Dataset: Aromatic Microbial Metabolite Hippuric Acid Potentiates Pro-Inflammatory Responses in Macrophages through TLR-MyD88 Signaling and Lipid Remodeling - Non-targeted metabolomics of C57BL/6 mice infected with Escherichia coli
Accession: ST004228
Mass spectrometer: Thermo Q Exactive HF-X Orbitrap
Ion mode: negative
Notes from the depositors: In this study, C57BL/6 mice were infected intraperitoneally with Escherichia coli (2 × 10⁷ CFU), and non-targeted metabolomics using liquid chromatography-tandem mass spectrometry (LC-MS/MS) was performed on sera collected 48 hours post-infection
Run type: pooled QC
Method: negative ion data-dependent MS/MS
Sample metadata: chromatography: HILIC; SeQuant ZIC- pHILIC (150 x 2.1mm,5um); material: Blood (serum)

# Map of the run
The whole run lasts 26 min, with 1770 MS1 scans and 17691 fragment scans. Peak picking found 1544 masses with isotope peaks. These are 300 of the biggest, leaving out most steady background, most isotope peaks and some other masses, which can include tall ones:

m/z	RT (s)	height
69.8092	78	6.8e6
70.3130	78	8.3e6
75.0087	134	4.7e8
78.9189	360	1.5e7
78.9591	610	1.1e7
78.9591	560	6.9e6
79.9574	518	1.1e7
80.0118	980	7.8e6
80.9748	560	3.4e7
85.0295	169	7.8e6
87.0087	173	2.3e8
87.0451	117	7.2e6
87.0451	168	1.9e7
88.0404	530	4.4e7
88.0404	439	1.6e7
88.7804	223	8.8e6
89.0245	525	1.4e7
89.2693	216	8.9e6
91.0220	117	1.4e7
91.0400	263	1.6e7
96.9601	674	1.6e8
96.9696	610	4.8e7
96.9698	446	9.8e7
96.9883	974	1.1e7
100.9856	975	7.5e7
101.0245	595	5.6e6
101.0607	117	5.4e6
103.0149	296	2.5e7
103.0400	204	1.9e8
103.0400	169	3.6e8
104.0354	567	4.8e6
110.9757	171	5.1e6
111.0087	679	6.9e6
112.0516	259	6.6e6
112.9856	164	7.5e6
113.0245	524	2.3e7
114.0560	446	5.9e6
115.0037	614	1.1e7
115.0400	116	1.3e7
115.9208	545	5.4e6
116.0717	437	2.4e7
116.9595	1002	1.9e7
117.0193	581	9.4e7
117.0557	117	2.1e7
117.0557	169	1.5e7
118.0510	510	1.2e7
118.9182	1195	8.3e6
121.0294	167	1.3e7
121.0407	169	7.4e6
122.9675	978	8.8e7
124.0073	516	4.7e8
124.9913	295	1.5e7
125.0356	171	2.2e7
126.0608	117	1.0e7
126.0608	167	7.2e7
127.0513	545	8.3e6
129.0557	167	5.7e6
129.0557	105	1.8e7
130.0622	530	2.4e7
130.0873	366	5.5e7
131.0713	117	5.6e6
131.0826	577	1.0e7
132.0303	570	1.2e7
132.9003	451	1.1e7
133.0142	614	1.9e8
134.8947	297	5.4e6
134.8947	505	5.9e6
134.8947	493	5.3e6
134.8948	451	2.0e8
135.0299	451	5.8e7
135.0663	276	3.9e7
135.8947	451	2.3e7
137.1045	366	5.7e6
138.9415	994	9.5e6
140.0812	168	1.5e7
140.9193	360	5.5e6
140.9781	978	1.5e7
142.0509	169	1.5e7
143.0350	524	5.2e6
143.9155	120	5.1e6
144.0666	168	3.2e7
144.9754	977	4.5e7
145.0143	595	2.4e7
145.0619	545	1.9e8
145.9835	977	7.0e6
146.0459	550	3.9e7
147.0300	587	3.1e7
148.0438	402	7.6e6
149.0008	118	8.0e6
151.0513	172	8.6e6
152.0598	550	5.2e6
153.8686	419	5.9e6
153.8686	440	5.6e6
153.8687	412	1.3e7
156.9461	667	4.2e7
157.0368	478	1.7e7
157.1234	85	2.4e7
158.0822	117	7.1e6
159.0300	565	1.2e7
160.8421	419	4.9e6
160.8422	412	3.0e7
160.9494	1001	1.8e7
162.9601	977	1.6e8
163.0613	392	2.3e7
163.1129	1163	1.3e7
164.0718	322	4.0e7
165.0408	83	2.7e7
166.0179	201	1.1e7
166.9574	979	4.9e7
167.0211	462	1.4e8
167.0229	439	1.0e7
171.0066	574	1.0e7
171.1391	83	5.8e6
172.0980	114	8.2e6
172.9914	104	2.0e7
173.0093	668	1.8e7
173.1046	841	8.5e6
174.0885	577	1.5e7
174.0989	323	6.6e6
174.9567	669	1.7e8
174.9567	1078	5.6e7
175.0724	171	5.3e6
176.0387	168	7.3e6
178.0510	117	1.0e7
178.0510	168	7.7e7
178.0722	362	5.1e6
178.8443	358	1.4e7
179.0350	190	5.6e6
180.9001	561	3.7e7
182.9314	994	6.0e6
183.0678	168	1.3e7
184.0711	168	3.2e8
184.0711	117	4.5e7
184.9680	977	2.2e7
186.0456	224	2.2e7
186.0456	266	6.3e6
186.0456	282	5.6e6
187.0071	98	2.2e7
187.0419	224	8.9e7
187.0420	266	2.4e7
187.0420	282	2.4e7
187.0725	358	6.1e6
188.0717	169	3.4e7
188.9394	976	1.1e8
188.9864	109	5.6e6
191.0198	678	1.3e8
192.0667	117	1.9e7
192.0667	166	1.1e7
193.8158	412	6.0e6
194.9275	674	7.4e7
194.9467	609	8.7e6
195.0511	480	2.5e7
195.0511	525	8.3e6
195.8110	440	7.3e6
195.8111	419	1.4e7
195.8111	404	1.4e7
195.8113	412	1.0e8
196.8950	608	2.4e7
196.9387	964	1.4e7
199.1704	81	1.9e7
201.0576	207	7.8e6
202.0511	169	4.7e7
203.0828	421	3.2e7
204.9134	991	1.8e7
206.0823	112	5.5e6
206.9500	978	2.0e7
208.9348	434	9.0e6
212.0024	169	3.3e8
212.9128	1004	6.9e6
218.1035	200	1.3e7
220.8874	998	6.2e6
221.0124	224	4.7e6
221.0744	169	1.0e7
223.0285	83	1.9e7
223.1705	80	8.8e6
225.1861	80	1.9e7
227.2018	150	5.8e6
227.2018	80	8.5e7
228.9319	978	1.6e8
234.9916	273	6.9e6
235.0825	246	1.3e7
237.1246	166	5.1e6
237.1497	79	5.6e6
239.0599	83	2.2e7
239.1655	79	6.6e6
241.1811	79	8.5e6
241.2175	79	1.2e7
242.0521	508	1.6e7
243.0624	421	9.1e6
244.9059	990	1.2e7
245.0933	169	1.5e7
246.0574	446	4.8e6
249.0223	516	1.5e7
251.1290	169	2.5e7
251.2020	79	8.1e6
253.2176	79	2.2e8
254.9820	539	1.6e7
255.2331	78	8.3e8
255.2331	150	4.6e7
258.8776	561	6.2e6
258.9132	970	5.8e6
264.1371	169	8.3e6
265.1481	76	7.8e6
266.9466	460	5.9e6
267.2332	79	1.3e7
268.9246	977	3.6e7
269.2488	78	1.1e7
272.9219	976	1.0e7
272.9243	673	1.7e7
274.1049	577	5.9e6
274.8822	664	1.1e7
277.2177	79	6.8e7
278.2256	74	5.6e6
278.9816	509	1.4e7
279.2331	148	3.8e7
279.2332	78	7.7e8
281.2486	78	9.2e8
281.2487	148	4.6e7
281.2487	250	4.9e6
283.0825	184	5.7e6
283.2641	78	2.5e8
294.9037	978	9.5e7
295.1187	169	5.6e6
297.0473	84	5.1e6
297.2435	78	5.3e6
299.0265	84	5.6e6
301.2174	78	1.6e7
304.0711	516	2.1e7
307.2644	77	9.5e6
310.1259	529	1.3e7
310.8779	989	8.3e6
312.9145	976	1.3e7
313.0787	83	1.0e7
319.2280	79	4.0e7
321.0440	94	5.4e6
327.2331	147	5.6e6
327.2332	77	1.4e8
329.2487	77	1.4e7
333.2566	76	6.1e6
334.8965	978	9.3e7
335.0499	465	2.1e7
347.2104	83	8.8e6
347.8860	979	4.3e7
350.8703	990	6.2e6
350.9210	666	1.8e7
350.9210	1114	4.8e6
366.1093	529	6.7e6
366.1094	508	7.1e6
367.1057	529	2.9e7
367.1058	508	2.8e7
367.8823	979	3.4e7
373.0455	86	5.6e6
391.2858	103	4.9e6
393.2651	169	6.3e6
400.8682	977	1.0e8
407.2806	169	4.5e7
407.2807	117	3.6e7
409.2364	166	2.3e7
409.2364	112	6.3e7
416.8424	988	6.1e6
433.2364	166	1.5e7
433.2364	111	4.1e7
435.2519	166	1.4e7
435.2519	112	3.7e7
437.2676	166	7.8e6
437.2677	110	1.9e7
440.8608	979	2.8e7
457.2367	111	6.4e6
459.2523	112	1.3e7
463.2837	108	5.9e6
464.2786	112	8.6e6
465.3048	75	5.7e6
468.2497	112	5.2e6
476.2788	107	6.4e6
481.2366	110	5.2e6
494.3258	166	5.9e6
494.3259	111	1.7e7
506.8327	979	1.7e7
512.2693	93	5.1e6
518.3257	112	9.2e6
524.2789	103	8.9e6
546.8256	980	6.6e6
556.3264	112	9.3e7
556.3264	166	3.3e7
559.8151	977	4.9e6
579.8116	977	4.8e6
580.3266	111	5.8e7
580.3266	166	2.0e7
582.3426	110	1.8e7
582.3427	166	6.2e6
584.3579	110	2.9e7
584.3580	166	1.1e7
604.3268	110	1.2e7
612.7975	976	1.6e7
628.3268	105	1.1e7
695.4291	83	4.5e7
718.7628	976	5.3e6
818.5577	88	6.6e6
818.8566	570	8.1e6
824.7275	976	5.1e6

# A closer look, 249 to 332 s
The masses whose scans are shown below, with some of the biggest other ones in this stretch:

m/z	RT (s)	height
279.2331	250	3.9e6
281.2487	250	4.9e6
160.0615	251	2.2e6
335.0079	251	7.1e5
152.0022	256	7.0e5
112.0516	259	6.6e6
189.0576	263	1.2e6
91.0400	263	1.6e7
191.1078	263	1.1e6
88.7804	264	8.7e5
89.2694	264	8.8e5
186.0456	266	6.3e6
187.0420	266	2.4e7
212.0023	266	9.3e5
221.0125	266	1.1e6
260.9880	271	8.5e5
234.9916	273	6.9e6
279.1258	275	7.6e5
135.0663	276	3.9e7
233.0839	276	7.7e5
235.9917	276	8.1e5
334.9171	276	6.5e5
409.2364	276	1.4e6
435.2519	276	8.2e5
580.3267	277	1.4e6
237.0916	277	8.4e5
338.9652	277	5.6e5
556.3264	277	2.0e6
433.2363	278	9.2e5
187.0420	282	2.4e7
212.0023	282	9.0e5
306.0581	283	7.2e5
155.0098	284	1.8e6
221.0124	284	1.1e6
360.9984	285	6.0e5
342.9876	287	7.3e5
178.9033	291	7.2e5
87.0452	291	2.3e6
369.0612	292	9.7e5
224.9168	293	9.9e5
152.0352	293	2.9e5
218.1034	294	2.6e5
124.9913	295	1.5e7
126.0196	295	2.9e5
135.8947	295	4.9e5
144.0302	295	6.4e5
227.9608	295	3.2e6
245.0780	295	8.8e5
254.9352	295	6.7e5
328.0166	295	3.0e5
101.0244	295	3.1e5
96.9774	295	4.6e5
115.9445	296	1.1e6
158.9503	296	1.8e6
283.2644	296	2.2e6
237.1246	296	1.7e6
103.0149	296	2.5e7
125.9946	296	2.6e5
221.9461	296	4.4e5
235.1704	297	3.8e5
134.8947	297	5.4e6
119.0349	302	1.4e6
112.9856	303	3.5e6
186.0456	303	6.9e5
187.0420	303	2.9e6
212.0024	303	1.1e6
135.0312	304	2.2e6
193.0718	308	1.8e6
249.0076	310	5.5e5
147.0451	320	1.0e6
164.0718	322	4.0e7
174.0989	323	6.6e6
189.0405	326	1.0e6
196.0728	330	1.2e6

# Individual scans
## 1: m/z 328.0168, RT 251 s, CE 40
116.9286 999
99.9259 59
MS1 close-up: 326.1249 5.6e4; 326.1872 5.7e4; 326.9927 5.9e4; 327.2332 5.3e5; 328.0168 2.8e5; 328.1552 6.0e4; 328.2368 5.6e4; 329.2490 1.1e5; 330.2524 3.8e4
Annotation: Likely inorganic or metal-containing ion.

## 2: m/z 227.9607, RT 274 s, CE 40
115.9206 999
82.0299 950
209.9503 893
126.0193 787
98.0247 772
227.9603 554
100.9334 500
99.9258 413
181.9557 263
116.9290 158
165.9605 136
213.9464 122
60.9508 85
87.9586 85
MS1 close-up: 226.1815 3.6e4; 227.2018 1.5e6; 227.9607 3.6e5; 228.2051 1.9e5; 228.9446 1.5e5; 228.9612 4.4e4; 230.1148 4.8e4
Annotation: Likely inorganic or metal-containing ion.

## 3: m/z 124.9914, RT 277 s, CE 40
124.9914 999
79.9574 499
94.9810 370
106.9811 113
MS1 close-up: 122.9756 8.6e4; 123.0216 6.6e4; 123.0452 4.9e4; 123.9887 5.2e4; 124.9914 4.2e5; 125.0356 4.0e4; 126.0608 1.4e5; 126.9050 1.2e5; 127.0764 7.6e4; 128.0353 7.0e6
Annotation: [M-H]- of C2H6O4S, probably Isethionic acid, O=S(=O)(O)CCO. Likely class: Organic sulfonic acids and derivatives.
Assigned peaks:
- 94.9810 = CH3O3S- (CH2O lost)
- 106.9811 = C2H3O3S- (H2O lost)
- 124.9914 = C2H5O4S- (precursor)
Chance of each structure for C2H6O4S [M-H]-:
- 88% Isethionic acid, O=S(=O)(O)CCO
- 12% something else

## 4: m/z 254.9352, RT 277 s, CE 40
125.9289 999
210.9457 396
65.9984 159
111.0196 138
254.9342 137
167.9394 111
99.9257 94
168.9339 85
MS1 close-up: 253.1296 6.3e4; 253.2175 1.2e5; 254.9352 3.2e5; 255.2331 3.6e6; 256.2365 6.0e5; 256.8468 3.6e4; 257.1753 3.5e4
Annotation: Likely inorganic or metal-containing ion. The spectrum may be mixed.

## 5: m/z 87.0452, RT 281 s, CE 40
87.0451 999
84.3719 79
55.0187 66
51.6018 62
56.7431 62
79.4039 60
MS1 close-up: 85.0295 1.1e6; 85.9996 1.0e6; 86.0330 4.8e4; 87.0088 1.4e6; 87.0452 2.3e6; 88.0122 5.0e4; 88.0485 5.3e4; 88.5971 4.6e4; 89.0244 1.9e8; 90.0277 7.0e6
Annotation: The ion is C4H7O2-. May be an in-source fragment.

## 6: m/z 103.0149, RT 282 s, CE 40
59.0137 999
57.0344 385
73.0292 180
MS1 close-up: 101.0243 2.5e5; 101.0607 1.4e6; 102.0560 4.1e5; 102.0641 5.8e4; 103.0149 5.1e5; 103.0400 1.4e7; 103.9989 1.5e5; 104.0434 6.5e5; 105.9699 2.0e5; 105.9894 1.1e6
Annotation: C2H3N2O3-; most likely C2H4N2O3 as [M-H]-. No structure assigned. The spectrum may be mixed.

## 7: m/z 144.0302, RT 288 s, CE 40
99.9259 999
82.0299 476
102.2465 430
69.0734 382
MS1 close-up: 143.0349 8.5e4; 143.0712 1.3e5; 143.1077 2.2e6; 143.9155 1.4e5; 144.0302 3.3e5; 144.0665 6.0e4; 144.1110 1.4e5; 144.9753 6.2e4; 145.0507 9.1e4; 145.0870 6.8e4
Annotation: Ion formula probably C5H6NO4-. Some main peaks are unassigned, so the spectrum may be mixed. The spectrum may be mixed.

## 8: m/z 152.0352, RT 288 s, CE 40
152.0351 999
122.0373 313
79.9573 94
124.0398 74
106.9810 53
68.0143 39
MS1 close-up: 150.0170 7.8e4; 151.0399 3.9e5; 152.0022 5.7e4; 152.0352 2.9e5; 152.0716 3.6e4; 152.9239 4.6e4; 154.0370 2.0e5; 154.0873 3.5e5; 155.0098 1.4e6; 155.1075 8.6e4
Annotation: C7H6NO3-; most likely C7H7NO3 as [M-H]-. No structure assigned.

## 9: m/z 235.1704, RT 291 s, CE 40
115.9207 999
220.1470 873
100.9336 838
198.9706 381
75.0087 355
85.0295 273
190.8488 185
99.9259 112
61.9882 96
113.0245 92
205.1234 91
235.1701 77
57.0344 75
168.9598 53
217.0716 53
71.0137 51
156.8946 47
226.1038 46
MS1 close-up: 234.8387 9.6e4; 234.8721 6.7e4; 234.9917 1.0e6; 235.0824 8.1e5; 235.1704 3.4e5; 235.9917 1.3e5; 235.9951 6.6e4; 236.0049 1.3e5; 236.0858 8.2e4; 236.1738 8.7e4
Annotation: C15H23O2-; most likely C15H24O2 as [M-H]-. No structure assigned. Some main peaks are unassigned, so the spectrum may be mixed. The spectrum may be mixed.

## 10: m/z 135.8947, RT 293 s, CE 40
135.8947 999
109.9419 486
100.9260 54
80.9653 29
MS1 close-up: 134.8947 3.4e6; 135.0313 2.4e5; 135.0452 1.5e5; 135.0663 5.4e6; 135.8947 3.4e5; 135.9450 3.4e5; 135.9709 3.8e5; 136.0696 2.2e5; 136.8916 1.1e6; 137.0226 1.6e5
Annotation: Likely inorganic or metal-containing ion. A better scan would help confirm this. The spectrum may be mixed.

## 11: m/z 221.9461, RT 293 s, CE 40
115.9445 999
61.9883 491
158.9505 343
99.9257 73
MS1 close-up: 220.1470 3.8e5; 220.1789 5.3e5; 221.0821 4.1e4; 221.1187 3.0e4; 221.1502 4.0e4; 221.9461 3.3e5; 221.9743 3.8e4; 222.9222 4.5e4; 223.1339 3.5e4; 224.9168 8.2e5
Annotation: Likely inorganic or metal-containing ion.

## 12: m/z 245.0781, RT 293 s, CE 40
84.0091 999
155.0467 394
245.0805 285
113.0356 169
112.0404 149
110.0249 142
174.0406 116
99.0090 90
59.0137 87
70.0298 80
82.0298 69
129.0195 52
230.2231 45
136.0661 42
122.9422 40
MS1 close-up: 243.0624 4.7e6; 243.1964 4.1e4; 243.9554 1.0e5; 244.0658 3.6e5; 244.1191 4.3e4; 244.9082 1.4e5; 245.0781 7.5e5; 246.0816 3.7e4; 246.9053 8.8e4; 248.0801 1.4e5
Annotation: C9H14N2O6, [M-H]-: 5,6-Dihydrouridine or an isomer (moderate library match). O=C1CCN(C2OC(CO)C(O)C2O)C(=O)N1. Belongs to Organic oxygen compounds / Organooxygen compounds.
Assigned peaks:
- 84.0091 = C3H2NO2-
- 110.0249 = C5H4NO2-
- 112.0404 = C5H6NO2-
- 113.0356 = C4H5N2O2-
- 129.0195 = C5H5O4-
- 155.0467 = C6H7N2O3- (C3H6O3 lost)
- 174.0406 = C6H8NO5- (C3H5NO lost)
- 245.0805 = C9H13N2O6- (precursor)

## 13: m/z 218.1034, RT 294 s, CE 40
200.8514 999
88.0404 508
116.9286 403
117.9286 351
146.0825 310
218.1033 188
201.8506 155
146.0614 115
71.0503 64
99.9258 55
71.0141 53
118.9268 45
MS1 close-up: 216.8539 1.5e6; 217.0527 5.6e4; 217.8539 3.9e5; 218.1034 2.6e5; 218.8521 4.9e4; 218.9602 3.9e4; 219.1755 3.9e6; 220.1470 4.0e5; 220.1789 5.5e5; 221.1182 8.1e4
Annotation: [M-H]- of C9H17NO5; best candidate, uncertain: pantothenic acid, CC(C)(CO)C(O)C(=O)NCCC(=O)O. Some main peaks are unassigned, so the spectrum may be mixed. The spectrum may be mixed.

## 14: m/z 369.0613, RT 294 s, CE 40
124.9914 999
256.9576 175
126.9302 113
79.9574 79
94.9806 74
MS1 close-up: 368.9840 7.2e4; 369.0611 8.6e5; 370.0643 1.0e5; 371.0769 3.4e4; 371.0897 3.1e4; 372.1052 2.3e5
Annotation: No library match. Candidate ion formulas, none certain: C11H17N2O10S-, score 0.08.

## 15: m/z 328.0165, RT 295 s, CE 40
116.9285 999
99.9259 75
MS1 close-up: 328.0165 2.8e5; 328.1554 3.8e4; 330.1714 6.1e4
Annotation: Likely inorganic or metal-containing ion.

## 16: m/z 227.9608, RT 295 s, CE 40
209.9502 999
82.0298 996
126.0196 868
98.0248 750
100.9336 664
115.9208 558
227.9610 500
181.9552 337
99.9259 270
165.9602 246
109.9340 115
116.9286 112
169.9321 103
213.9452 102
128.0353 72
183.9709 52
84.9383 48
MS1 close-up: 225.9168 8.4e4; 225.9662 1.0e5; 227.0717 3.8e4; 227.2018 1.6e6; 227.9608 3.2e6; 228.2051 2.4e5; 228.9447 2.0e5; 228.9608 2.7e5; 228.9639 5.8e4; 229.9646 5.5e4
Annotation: Likely inorganic or metal-containing ion.

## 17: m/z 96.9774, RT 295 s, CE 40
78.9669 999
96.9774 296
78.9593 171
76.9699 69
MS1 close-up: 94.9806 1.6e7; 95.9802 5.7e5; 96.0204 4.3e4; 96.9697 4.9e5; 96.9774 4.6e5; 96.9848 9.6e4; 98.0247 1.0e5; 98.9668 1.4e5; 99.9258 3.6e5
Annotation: Likely inorganic or metal-containing ion. The spectrum may be mixed.

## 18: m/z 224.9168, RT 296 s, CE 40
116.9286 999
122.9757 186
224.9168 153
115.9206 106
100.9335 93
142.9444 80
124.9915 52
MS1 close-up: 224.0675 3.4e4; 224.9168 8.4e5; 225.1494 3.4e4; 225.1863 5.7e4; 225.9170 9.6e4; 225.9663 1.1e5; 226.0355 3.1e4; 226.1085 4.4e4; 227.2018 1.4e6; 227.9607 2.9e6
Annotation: Likely inorganic or metal-containing ion.

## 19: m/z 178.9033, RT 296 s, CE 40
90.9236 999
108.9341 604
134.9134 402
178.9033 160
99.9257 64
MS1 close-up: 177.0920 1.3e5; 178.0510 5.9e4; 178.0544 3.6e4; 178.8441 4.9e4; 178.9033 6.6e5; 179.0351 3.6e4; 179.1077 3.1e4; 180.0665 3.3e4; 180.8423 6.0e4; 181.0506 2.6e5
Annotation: Likely inorganic or metal-containing ion.

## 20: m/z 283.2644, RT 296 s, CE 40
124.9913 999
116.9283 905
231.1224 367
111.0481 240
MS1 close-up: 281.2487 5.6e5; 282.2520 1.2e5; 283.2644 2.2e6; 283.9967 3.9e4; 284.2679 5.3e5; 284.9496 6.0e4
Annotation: Ion formula probably C18H35O2-. Some main peaks are unassigned, so the spectrum may be mixed.

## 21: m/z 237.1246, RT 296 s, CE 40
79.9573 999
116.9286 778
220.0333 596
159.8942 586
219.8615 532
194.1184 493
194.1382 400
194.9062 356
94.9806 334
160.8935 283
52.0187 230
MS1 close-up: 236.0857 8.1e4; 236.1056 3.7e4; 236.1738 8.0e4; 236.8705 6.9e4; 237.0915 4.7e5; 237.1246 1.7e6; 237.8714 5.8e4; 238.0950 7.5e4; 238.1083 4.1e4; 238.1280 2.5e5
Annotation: C12H17N2O3-; most likely C12H18N2O3 as [M-H]-. No structure assigned. Some main peaks are unassigned, so the spectrum may be mixed.

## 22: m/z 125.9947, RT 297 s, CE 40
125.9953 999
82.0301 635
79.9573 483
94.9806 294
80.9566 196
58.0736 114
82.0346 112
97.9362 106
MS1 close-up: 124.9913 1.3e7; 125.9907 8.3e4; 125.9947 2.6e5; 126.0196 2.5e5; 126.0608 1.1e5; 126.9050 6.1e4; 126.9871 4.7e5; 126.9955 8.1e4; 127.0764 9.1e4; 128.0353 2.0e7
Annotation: The ion is C2H5O4S-. The selected precursor is its M+1 isotope peak. The spectrum may be mixed.

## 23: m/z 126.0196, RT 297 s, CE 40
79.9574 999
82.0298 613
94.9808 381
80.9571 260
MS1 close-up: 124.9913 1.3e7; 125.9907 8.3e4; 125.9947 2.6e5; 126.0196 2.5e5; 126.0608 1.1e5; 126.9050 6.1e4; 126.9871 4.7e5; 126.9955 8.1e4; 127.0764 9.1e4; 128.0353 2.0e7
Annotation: Ion formula probably C5H4NO3-. The spectrum may be mixed.

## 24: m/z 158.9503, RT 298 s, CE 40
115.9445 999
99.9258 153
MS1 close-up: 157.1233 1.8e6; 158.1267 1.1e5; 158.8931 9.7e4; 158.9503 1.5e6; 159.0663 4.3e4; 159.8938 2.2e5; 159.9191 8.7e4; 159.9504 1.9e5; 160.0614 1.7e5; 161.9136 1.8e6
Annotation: Likely inorganic or metal-containing ion.

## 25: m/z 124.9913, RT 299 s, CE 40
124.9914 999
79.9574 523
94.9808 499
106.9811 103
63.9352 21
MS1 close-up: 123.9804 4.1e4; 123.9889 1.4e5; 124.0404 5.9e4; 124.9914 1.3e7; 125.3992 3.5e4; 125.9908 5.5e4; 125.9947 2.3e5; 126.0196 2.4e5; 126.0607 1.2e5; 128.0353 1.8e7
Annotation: [M-H]- of C2H6O4S, probably Isethionic acid, O=S(=O)(O)CCO. Likely class: Organic sulfonic acids and derivatives.
Assigned peaks:
- 94.9808 = CH3O3S- (CH2O lost)
- 106.9811 = C2H3O3S- (H2O lost)
- 124.9914 = C2H5O4S- (precursor)
Chance of each structure for C2H6O4S [M-H]-:
- 88% Isethionic acid, O=S(=O)(O)CCO
- 12% something else

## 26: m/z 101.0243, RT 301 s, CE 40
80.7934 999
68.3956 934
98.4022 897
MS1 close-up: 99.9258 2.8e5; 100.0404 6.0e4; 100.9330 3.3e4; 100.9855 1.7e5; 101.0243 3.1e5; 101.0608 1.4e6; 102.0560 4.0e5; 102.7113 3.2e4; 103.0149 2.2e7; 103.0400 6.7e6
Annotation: The ion is C4H5O3-. A better scan would help confirm this. The spectrum may be mixed.

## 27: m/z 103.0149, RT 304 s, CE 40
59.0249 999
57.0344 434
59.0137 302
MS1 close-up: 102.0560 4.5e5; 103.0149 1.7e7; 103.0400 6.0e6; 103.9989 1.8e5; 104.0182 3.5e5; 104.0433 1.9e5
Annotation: C2H3N2O3-; most likely C2H4N2O3 as [M-H]-. No structure assigned.
Chance of each structure for C2H4N2O3 [M-H]-:
- 13% Allophanic acid, NC(=O)NC(=O)O
- 3% 3-hydroxydiaziridine-3-carboxylic acid, O=C(O)C1(O)NN1
- 3% 2-amino-2-hydroxyiminoacetic acid, NC(=NO)C(=O)O
- 81% something else

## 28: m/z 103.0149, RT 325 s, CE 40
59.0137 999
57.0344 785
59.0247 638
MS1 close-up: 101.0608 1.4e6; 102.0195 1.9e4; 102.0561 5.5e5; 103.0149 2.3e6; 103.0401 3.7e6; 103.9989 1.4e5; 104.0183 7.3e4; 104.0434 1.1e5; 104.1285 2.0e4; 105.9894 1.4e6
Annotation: C2H3N2O3-; most likely C2H4N2O3 as [M-H]-. No structure assigned. The spectrum may be mixed.

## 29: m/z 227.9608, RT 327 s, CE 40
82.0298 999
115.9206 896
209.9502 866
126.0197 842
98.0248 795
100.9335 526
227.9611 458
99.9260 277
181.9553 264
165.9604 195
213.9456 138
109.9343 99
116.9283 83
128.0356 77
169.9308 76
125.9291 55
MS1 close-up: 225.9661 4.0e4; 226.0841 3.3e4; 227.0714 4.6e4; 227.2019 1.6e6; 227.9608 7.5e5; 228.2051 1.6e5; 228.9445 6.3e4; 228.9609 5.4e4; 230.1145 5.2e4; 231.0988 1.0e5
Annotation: Likely inorganic or metal-containing ion.

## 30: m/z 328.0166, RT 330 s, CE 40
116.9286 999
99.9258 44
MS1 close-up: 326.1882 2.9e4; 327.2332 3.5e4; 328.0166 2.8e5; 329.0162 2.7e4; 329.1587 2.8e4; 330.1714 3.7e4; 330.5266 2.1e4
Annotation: Likely inorganic or metal-containing ion.

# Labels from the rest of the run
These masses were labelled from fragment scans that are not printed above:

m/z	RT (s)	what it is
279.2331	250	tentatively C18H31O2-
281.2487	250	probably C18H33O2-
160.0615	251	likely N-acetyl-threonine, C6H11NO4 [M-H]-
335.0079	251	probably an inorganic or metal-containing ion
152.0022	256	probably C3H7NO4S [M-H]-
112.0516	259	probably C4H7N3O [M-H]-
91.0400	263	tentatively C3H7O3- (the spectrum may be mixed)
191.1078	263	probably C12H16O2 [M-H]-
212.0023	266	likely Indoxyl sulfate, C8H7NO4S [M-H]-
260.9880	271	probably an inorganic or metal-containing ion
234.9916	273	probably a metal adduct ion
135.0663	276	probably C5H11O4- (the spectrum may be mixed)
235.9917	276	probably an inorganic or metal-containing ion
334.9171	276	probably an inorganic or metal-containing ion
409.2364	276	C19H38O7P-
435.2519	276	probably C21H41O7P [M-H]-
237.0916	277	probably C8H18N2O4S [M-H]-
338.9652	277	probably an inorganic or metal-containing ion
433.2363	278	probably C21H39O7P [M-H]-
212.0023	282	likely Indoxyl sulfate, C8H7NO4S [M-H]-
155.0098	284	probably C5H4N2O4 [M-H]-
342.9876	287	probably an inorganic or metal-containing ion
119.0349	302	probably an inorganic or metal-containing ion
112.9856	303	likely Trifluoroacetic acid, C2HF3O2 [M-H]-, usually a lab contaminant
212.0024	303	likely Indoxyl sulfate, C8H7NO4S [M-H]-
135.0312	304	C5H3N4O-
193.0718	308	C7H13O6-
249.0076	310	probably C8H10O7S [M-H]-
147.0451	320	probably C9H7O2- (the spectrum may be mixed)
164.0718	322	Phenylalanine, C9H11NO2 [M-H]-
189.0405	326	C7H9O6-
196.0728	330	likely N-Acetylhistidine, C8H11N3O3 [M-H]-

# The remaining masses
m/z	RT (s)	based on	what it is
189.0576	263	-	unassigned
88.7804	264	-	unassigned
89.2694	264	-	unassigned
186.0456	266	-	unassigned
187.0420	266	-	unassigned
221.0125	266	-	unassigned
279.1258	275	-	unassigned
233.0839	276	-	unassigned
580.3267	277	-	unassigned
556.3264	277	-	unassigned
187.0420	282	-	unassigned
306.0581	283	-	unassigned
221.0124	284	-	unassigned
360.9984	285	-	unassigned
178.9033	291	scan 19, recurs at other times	probably an inorganic or metal-containing ion (perhaps background, or a peak's tail)
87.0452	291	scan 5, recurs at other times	probably C4H7O2- (perhaps background, or a peak's tail)
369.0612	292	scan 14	unassigned
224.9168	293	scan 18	probably an inorganic or metal-containing ion
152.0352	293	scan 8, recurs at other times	probably C7H7NO3 [M-H]- (perhaps background, or a peak's tail)
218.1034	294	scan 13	tentatively pantothenic acid, C9H17NO5 [M-H]- (the spectrum may be mixed)
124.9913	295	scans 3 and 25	likely Isethionic acid, C2H6O4S [M-H]-
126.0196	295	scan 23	tentatively C5H4NO3- (the spectrum may be mixed)
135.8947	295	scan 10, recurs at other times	probably an inorganic or metal-containing ion (perhaps background, or a peak's tail)
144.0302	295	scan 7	tentatively C5H6NO4- (the spectrum may be mixed)
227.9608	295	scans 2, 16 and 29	probably an inorganic or metal-containing ion
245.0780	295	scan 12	tentatively 5,6-Dihydrouridine or an isomer, C9H14N2O6 [M-H]-
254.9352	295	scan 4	probably an inorganic or metal-containing ion
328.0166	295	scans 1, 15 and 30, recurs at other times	probably an inorganic or metal-containing ion (perhaps background, or a peak's tail)
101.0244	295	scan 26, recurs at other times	probably C4H5O3- (the spectrum may be mixed) (perhaps background, or a peak's tail)
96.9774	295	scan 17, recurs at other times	probably an inorganic or metal-containing ion (perhaps background, or a peak's tail)
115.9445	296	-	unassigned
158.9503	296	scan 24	probably an inorganic or metal-containing ion
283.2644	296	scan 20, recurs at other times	tentatively C18H35O2- (the spectrum may be mixed) (perhaps background, or a peak's tail)
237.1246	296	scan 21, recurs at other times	probably C12H18N2O3 [M-H]- (the spectrum may be mixed) (perhaps background, or a peak's tail)
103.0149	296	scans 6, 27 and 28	probably C2H4N2O3 [M-H]- (the spectrum may be mixed)
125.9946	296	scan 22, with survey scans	probably an isotope peak of 124.9913
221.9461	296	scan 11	probably an inorganic or metal-containing ion
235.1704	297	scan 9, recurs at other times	probably C15H24O2 [M-H]- (the spectrum may be mixed) (perhaps background, or a peak's tail)
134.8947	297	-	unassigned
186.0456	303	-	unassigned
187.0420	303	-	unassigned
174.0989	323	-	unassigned